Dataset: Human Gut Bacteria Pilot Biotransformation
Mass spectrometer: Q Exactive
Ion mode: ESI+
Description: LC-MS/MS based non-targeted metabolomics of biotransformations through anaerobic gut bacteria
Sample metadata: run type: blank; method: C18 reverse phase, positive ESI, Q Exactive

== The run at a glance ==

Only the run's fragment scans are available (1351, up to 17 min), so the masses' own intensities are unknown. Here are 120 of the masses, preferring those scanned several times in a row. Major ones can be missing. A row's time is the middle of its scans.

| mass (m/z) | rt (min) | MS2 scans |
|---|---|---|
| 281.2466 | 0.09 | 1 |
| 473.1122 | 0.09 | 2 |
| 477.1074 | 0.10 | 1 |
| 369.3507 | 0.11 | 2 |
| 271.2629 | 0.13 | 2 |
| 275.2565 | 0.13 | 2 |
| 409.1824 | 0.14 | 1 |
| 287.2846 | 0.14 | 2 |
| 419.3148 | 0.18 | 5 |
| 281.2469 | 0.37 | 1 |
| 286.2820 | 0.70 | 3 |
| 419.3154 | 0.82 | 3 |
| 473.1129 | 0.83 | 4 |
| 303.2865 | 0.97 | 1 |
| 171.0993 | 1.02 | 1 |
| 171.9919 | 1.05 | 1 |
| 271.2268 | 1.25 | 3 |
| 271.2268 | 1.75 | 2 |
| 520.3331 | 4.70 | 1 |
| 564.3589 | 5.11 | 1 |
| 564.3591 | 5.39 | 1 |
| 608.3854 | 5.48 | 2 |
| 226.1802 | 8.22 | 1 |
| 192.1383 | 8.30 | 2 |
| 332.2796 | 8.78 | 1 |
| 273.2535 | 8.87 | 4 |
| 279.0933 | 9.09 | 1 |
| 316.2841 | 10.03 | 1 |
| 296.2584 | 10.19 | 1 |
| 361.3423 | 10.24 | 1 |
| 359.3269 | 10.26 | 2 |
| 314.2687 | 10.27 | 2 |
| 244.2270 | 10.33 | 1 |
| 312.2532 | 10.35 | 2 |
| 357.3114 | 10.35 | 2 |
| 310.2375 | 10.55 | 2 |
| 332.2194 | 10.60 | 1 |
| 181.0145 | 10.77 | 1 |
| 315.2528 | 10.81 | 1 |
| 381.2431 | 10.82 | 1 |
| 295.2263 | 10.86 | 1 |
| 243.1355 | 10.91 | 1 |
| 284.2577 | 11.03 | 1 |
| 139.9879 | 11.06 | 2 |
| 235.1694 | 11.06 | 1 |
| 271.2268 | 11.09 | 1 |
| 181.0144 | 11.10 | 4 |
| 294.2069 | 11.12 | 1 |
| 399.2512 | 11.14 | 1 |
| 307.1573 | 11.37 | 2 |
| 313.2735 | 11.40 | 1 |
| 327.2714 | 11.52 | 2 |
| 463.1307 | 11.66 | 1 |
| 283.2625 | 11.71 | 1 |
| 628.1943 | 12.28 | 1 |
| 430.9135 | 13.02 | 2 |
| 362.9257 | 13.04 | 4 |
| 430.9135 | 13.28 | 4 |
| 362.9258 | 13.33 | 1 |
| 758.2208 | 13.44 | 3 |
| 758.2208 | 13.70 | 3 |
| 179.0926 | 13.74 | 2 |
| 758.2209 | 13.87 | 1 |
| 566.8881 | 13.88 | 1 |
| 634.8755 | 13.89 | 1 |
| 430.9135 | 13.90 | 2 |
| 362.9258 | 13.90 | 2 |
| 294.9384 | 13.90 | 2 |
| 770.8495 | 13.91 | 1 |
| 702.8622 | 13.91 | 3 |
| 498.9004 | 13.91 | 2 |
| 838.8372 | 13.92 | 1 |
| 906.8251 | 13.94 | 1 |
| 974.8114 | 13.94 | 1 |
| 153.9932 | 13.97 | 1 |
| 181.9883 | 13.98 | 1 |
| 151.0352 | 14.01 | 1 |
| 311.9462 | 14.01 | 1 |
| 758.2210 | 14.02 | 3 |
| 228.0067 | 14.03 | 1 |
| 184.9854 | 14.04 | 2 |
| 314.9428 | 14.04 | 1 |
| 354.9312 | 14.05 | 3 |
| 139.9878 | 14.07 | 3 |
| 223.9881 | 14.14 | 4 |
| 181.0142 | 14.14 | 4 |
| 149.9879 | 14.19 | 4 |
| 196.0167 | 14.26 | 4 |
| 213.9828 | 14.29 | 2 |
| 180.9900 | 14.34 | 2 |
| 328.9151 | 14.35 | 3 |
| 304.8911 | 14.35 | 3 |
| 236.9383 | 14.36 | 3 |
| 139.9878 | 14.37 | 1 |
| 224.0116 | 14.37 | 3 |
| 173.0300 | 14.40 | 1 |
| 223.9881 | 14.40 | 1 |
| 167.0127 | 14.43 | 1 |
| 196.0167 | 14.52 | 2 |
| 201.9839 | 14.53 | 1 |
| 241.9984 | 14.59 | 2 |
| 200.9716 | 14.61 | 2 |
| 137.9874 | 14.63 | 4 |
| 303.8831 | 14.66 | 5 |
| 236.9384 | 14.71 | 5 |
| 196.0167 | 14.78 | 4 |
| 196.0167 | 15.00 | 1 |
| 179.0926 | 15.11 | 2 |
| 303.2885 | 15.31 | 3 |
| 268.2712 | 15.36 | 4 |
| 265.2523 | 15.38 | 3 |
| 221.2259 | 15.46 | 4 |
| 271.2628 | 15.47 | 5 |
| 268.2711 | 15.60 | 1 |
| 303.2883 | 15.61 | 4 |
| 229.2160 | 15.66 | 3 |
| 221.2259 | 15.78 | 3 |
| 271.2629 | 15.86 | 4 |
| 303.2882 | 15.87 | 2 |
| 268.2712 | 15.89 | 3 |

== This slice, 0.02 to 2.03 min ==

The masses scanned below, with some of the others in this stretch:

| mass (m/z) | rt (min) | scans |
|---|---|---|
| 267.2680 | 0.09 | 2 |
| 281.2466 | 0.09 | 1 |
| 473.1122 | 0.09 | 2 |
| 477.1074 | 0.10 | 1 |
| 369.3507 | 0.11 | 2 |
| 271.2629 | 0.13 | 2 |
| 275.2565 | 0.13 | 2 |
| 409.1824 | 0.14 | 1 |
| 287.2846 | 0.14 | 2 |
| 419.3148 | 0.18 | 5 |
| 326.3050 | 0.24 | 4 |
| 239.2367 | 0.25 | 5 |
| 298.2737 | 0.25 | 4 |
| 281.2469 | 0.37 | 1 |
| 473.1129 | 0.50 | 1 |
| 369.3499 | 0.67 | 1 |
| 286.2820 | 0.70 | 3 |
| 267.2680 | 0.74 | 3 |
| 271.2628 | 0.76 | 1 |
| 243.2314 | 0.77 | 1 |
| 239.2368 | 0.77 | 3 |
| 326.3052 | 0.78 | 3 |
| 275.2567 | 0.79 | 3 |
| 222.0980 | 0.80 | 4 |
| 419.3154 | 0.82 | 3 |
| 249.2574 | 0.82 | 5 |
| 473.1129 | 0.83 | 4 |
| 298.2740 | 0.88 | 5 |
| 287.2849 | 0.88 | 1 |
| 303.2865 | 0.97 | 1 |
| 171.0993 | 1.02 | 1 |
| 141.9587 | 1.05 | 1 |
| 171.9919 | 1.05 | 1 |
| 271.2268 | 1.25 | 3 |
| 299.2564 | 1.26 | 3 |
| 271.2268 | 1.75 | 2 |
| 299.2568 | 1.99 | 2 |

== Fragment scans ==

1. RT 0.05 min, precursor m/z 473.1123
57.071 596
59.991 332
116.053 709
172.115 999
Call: Small ions: 57.071 C4H9+. Candidate ion formulas, none certain: C21H21N4O7S+, score 0.08.

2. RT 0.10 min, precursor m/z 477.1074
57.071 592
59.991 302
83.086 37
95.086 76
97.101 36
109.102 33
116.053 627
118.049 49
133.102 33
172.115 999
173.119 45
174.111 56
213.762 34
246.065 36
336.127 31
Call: Small ions: 95.086 C7H11+, 57.071 C4H9+. Candidate ion formulas, none certain: C20H21N4O8S+, score 0.08.

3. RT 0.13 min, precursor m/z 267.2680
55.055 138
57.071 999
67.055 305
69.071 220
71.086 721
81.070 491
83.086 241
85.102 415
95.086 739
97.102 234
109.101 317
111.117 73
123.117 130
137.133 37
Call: The ion is C18H35O+. Class: Fatty Acyls.
Fragment ions:
- 123.117 C9H15+ (C9H20O lost)
- 111.117 C8H15+ (C10H20O lost)
- 109.101 C8H13+ (C10H22O lost)
- 97.102 C7H13+ (C11H22O lost)
- 95.086 C7H11+ (C11H24O lost)
- 85.102 C6H13+ (C12H22O lost)
- 83.086 C6H11+ (C12H24O lost)
- 81.070 C6H9+ (C12H26O lost)
- 71.086 C5H11+ (C13H24O lost)
- 69.071 C5H9+ (C13H26O lost)
- 67.055 C5H7+
- 57.071 C4H9+
- 55.055 C4H7+

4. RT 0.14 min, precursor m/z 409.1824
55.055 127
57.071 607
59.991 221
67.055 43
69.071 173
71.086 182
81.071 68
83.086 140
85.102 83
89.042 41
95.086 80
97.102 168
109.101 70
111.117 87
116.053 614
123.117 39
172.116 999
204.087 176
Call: Small ions: 111.117 C8H15+, 109.101 C8H13+, 97.102 C7H13+, 95.086 C7H11+, 85.102 C6H13+, 83.086 C6H11+, 81.071 C6H9+, 71.086 C5H11+, 69.071 C5H9+, 57.071 C4H9+, 55.055 C4H7+.

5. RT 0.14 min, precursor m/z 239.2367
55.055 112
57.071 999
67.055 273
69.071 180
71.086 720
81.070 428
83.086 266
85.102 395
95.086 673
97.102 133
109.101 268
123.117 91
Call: The ion is C16H31O+. Class: Fatty Acyls.
Fragment ions:
- 123.117 C9H15+ (C7H16O lost)
- 109.101 C8H13+ (C8H18O lost)
- 97.102 C7H13+ (C9H18O lost)
- 95.086 C7H11+ (C9H20O lost)
- 85.102 C6H13+ (C10H18O lost)
- 83.086 C6H11+ (C10H20O lost)
- 81.070 C6H9+ (C10H22O lost)
- 71.086 C5H11+ (C11H20O lost)
- 69.071 C5H9+ (C11H22O lost)
- 67.055 C5H7+ (C11H24O lost)
- 57.071 C4H9+ (C12H22O lost)
- 55.055 C4H7+ (C12H24O lost)

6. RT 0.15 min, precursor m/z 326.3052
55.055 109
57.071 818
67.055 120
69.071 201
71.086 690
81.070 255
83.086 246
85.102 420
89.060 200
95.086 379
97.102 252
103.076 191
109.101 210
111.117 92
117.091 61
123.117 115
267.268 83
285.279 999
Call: The ion is C20H40NO2+.
Fragment ions:
- 285.279 C18H37O2+ (C2H3N lost)
- 267.268 C18H35O+ (C2H5NO lost)
- 123.117 C9H15+
- 117.091 C6H13O2+
- 111.117 C8H15+
- 109.101 C8H13+
- 103.076 C5H11O2+
- 97.102 C7H13+
- 95.086 C7H11+
- 85.102 C6H13+
- 83.086 C6H11+
- 81.070 C6H9+
- 71.086 C5H11+
- 69.071 C5H9+
- 67.055 C5H7+
- 57.071 C4H9+
- 55.055 C4H7+

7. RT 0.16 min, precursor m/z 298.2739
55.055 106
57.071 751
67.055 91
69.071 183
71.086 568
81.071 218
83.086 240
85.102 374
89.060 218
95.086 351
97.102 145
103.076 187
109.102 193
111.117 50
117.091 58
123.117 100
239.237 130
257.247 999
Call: The ion is C18H36NO2+.
Fragment ions:
- 257.247 C16H33O2+ (C2H3N lost)
- 239.237 C16H31O+ (C2H5NO lost)
- 123.117 C9H15+ (C9H21NO2 lost)
- 117.091 C6H13O2+ (C12H23N lost)
- 111.117 C8H15+ (C10H21NO2 lost)
- 109.102 C8H13+ (C10H23NO2 lost)
- 103.076 C5H11O2+ (C13H25N lost)
- 97.102 C7H13+
- 95.086 C7H11+
- 85.102 C6H13+
- 83.086 C6H11+
- 81.071 C6H9+
- 71.086 C5H11+
- 69.071 C5H9+
- 67.055 C5H7+
- 57.071 C4H9+
- 55.055 C4H7+

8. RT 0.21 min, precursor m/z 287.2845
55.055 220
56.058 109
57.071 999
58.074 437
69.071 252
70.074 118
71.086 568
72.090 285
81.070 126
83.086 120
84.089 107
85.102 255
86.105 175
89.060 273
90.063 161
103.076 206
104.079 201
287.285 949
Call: Small ions: 85.102 C6H13+, 83.086 C6H11+, 81.070 C6H9+, 71.086 C5H11+, 69.071 C5H9+, 57.071 C4H9+, 55.055 C4H7+.

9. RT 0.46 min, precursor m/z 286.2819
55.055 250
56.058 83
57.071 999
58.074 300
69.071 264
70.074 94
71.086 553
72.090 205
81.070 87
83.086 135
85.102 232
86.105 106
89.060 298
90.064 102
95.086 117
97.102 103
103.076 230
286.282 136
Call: Small ions: 85.102 C6H13+, 83.086 C6H11+, 81.070 C6H9+, 71.086 C5H11+, 69.071 C5H9+, 57.071 C4H9+, 55.055 C4H7+.

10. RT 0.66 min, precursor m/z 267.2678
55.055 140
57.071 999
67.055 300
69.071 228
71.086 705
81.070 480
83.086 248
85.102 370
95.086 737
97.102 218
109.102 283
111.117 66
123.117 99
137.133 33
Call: The ion is C18H35O+. Class: Fatty Acyls.
Fragment ions:
- 123.117 C9H15+ (C9H20O lost)
- 111.117 C8H15+ (C10H20O lost)
- 109.102 C8H13+ (C10H22O lost)
- 97.102 C7H13+ (C11H22O lost)
- 95.086 C7H11+ (C11H24O lost)
- 85.102 C6H13+ (C12H22O lost)
- 83.086 C6H11+ (C12H24O lost)
- 81.070 C6H9+ (C12H26O lost)
- 71.086 C5H11+ (C13H24O lost)
- 69.071 C5H9+ (C13H26O lost)
- 67.055 C5H7+
- 57.071 C4H9+
- 55.055 C4H7+

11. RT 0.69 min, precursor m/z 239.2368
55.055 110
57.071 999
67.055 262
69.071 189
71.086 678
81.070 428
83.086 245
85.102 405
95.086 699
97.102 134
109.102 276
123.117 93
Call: The ion is C16H31O+. Class: Fatty Acyls.
Fragment ions:
- 123.117 C9H15+ (C7H16O lost)
- 109.102 C8H13+ (C8H18O lost)
- 97.102 C7H13+ (C9H18O lost)
- 95.086 C7H11+ (C9H20O lost)
- 85.102 C6H13+ (C10H18O lost)
- 83.086 C6H11+ (C10H20O lost)
- 81.070 C6H9+ (C10H22O lost)
- 71.086 C5H11+ (C11H20O lost)
- 69.071 C5H9+ (C11H22O lost)
- 67.055 C5H7+ (C11H24O lost)
- 57.071 C4H9+ (C12H22O lost)
- 55.055 C4H7+ (C12H24O lost)

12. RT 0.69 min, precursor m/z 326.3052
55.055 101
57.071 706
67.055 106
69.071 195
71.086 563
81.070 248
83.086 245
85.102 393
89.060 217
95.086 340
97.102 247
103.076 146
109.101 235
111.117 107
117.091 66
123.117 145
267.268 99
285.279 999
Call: The ion is C20H40NO2+.
Fragment ions:
- 285.279 C18H37O2+ (C2H3N lost)
- 267.268 C18H35O+ (C2H5NO lost)
- 123.117 C9H15+
- 117.091 C6H13O2+
- 111.117 C8H15+
- 109.101 C8H13+
- 103.076 C5H11O2+
- 97.102 C7H13+
- 95.086 C7H11+
- 85.102 C6H13+
- 83.086 C6H11+
- 81.070 C6H9+
- 71.086 C5H11+
- 69.071 C5H9+
- 67.055 C5H7+
- 57.071 C4H9+
- 55.055 C4H7+

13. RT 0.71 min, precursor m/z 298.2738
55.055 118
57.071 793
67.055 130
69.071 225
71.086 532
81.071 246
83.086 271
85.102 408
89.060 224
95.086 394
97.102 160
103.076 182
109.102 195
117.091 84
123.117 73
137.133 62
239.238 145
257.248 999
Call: The ion is C18H36NO2+.
Fragment ions:
- 257.248 C16H33O2+ (C2H3N lost)
- 239.238 C16H31O+ (C2H5NO lost)
- 137.133 C10H17+ (C8H19NO2 lost)
- 123.117 C9H15+ (C9H21NO2 lost)
- 117.091 C6H13O2+ (C12H23N lost)
- 109.102 C8H13+ (C10H23NO2 lost)
- 103.076 C5H11O2+ (C13H25N lost)
- 97.102 C7H13+
- 95.086 C7H11+
- 85.102 C6H13+
- 83.086 C6H11+
- 81.071 C6H9+
- 71.086 C5H11+
- 69.071 C5H9+
- 67.055 C5H7+
- 57.071 C4H9+
- 55.055 C4H7+

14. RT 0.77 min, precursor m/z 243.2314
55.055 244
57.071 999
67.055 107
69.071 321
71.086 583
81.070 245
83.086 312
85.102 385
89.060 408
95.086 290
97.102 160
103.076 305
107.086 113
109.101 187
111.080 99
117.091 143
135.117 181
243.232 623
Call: C15H31O2+; most likely C15H30O2 as [M+H]+. No structure assigned.
Ranked candidates for C15H30O2 [M+H]+:
- Pentadecanoic acid, CCCCCCCCCCCCCCC(=O)O (0.12)
- Methyl tetradecanoate, CCCCCCCCCCCCCC(=O)OC (0.04)
- something else (0.84)
Fragment ions:
- 243.232 C15H31O2+ (precursor)
- 117.091 C6H13O2+ (C9H18 lost)
- 111.080 C7H11O+
- 109.101 C8H13+
- 107.086 C8H11+
- 103.076 C5H11O2+ (C10H20 lost)
- 97.102 C7H13+ (C8H18O2 lost)
- 95.086 C7H11+
- 85.102 C6H13+ (C9H18O2 lost)
- 83.086 C6H11+ (C9H20O2 lost)
- 81.070 C6H9+
- 71.086 C5H11+ (C10H20O2 lost)
- 69.071 C5H9+ (C10H22O2 lost)
- 67.055 C5H7+
- 57.071 C4H9+ (C11H22O2 lost)
- 55.055 C4H7+ (C11H24O2 lost)

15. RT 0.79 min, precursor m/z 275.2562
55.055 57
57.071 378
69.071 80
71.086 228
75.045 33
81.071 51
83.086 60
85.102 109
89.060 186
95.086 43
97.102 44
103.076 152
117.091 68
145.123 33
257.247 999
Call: Best formula C16H34O3 as [M+H]+; not identified further.
Fragment ions:
- 257.247 C16H33O2+ (H2O lost)
- 117.091 C6H13O2+ (C10H22O lost)
- 103.076 C5H11O2+ (C11H24O lost)
- 97.102 C7H13+
- 95.086 C7H11+
- 85.102 C6H13+ (C10H22O3 lost)
- 83.086 C6H11+
- 81.071 C6H9+
- 71.086 C5H11+
- 69.071 C5H9+
- 57.071 C4H9+
- 55.055 C4H7+

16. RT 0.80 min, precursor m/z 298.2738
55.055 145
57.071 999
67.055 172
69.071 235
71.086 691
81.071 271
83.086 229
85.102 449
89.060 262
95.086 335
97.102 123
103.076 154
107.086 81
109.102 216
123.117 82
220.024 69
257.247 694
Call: The ion is C18H36NO2+.
Fragment ions:
- 257.247 C16H33O2+ (C2H3N lost)
- 123.117 C9H15+ (C9H21NO2 lost)
- 109.102 C8H13+ (C10H23NO2 lost)
- 107.086 C8H11+
- 103.076 C5H11O2+ (C13H25N lost)
- 97.102 C7H13+
- 95.086 C7H11+
- 85.102 C6H13+
- 83.086 C6H11+
- 81.071 C6H9+
- 71.086 C5H11+
- 69.071 C5H9+
- 67.055 C5H7+
- 57.071 C4H9+
- 55.055 C4H7+

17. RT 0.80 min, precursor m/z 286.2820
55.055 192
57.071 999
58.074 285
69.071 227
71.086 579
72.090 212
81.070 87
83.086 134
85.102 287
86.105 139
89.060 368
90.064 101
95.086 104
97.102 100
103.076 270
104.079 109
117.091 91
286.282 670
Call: Small ions: 85.102 C6H13+, 83.086 C6H11+, 81.070 C6H9+, 71.086 C5H11+, 69.071 C5H9+, 57.071 C4H9+, 55.055 C4H7+.

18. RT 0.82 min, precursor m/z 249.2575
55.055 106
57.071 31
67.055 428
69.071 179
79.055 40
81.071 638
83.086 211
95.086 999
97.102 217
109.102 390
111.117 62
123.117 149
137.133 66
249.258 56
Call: The ion is C18H33+.
Fragment ions:
- 249.258 C18H33+ (precursor)
- 137.133 C10H17+ (C8H16 lost)
- 123.117 C9H15+ (C9H18 lost)
- 111.117 C8H15+ (C10H18 lost)
- 109.102 C8H13+ (C10H20 lost)
- 97.102 C7H13+ (C11H20 lost)
- 95.086 C7H11+ (C11H22 lost)
- 83.086 C6H11+ (C12H22 lost)
- 81.071 C6H9+ (C12H24 lost)
- 79.055 C6H7+ (C12H26 lost)
- 69.071 C5H9+ (C13H24 lost)
- 67.055 C5H7+ (C13H26 lost)
- 55.055 C4H7+ (C14H26 lost)

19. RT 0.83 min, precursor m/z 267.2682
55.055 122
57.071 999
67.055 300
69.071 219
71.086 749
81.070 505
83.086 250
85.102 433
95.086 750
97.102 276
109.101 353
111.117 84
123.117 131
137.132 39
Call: The ion is C18H35O+.
Fragment ions:
- 123.117 C9H15+ (C9H20O lost)
- 111.117 C8H15+ (C10H20O lost)
- 109.101 C8H13+ (C10H22O lost)
- 97.102 C7H13+ (C11H22O lost)
- 95.086 C7H11+ (C11H24O lost)
- 85.102 C6H13+ (C12H22O lost)
- 83.086 C6H11+ (C12H24O lost)
- 81.070 C6H9+ (C12H26O lost)
- 71.086 C5H11+ (C13H24O lost)
- 69.071 C5H9+ (C13H26O lost)
- 67.055 C5H7+
- 57.071 C4H9+
- 55.055 C4H7+

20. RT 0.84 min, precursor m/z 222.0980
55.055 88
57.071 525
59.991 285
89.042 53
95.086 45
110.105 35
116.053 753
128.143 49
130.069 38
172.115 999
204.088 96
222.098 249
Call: C9H20NOS2+; most likely C9H19NOS2 as [M+H]+. No structure assigned. Class: Organonitrogen compounds.
Ranked candidates for C9H19NOS2 [M+H]+:
- hydroxy N,N-dibutylcarbamodithioate, CCCCN(CCCC)C(=S)SO (0.59)
- something else (0.41)
Fragment ions:
- 222.098 C9H20NOS2+ (precursor)
- 204.088 C9H18NS2+ (H2O lost)
- 172.115 C9H18NS+ (H2OS lost)
- 128.143 C8H18N+ (CH2OS2 lost)
- 116.053 C5H10NS+ (C4H10OS lost)
- 95.086 C7H11+
- 89.042 C4H9S+ (C5H11NOS lost)
- 59.991 CH2NS+ (C8H18OS lost)
- 57.071 C4H9+ (C5H11NOS2 lost)
- 55.055 C4H7+ (C5H13NOS2 lost)

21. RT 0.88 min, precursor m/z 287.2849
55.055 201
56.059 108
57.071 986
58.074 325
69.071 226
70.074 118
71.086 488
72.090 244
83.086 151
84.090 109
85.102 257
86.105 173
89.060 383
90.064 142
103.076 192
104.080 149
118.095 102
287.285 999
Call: Small ions: 85.102 C6H13+, 83.086 C6H11+, 71.086 C5H11+, 69.071 C5H9+, 57.071 C4H9+, 55.055 C4H7+.

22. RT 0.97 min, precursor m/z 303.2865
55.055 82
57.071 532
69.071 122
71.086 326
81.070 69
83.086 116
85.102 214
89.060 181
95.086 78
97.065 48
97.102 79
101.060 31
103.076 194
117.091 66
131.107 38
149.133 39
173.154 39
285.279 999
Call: Small ions: 97.102 C7H13+, 95.086 C7H11+, 89.060 C4H9O2+, 85.102 C6H13+, 83.086 C6H11+, 81.070 C6H9+, 71.086 C5H11+, 69.071 C5H9+, 57.071 C4H9+, 55.055 C4H7+.

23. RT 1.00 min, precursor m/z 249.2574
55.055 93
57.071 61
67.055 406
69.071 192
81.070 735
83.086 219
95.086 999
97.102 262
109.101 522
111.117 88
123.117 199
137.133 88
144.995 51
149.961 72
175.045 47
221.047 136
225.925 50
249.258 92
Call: The ion is C18H33+.
Fragment ions:
- 249.258 C18H33+ (precursor)
- 137.133 C10H17+ (C8H16 lost)
- 123.117 C9H15+ (C9H18 lost)
- 111.117 C8H15+ (C10H18 lost)
- 109.101 C8H13+ (C10H20 lost)
- 97.102 C7H13+ (C11H20 lost)
- 95.086 C7H11+ (C11H22 lost)
- 83.086 C6H11+ (C12H22 lost)
- 81.070 C6H9+ (C12H24 lost)
- 69.071 C5H9+ (C13H24 lost)
- 67.055 C5H7+ (C13H26 lost)
- 57.071 C4H9+ (C14H24 lost)
- 55.055 C4H7+ (C14H26 lost)

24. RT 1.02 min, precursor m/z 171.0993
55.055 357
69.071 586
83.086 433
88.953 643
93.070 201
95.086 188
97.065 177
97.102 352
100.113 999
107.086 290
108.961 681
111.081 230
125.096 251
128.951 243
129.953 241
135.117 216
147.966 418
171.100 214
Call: Not annotated.

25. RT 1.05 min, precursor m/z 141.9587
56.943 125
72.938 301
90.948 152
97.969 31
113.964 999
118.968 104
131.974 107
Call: Reads as inorganic or metal-containing ion.

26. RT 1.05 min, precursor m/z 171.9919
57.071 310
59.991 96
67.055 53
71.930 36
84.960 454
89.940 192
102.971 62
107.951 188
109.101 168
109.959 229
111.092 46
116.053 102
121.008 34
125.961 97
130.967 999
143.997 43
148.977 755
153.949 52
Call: Reads as inorganic or metal-containing ion.

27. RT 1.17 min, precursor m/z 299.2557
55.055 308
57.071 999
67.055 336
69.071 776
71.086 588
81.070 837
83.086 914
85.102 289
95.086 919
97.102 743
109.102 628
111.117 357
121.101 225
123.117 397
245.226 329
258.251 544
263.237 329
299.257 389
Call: The ion is C18H35O3+.
Fragment ions:
- 299.257 C18H35O3+ (precursor)
- 263.237 C18H31O+ (2 H2O lost)
- 245.226 C18H29+ (3 H2O lost)
- 123.117 C9H15+ (C9H20O3 lost)
- 121.101 C9H13+
- 111.117 C8H15+ (C10H20O3 lost)
- 109.102 C8H13+ (C10H22O3 lost)
- 97.102 C7H13+
- 95.086 C7H11+
- 85.102 C6H13+
- 83.086 C6H11+
- 81.070 C6H9+
- 71.086 C5H11+
- 69.071 C5H9+
- 67.055 C5H7+
- 57.071 C4H9+
- 55.055 C4H7+

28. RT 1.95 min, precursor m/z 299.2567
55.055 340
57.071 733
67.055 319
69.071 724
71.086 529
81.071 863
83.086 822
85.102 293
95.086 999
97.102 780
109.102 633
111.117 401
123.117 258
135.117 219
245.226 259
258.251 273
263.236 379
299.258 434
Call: The ion is C18H35O3+. Class: Fatty Acyls.
Fragment ions:
- 299.258 C18H35O3+ (precursor)
- 135.117 C10H15+
- 123.117 C9H15+ (C9H20O3 lost)
- 111.117 C8H15+ (C10H20O3 lost)
- 109.102 C8H13+ (C10H22O3 lost)
- 97.102 C7H13+
- 95.086 C7H11+
- 85.102 C6H13+
- 83.086 C6H11+
- 81.071 C6H9+
- 71.086 C5H11+
- 69.071 C5H9+
- 67.055 C5H7+
- 57.071 C4H9+
- 55.055 C4H7+

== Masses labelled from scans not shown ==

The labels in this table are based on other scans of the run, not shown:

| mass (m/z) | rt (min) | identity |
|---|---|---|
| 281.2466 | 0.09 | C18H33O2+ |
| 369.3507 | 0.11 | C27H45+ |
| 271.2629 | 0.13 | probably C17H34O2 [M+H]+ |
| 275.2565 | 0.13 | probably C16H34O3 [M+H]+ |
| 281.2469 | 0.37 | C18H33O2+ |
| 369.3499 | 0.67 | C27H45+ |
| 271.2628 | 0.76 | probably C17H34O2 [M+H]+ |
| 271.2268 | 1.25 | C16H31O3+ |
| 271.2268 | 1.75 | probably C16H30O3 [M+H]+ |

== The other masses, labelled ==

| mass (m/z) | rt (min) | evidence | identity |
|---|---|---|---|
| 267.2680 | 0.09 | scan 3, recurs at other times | C18H35O+ (perhaps background, or a peak's tail) |
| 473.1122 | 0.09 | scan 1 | unassigned |
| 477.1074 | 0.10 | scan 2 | unassigned |
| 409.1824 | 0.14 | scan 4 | unassigned |
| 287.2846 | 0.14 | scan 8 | unassigned |
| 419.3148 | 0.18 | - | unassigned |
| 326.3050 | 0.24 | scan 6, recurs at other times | C20H40NO2+ (perhaps background, or a peak's tail) |
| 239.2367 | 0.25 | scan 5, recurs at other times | C16H31O+ (perhaps background, or a peak's tail) |
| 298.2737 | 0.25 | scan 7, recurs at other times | C18H36NO2+ (perhaps background, or a peak's tail) |
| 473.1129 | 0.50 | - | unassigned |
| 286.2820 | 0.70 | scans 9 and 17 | unassigned |
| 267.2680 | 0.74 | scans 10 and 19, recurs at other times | C18H35O+ (perhaps background, or a peak's tail) |
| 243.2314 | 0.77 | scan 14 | probably C15H30O2 [M+H]+ |
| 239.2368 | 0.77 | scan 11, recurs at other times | C16H31O+ (perhaps background, or a peak's tail) |
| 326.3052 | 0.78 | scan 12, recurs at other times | C20H40NO2+ (perhaps background, or a peak's tail) |
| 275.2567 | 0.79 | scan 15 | probably C16H34O3 [M+H]+ |
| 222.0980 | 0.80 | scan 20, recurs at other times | probably C9H19NOS2 [M+H]+ (perhaps background, or a peak's tail) |
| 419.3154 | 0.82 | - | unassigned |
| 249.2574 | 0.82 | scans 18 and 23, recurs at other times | C18H33+ (perhaps background, or a peak's tail) |
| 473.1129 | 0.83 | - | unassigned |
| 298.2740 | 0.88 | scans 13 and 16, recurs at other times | C18H36NO2+ (perhaps background, or a peak's tail) |
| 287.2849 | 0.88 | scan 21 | unassigned |
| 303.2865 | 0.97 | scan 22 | unassigned |
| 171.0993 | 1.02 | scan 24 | unassigned |
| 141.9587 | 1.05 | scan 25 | probably an inorganic or metal-containing ion |
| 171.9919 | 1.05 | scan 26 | probably an inorganic or metal-containing ion |
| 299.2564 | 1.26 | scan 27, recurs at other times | C18H35O3+ (perhaps background, or a peak's tail) |
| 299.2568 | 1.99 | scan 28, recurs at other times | C18H35O3+ (perhaps background, or a peak's tail) |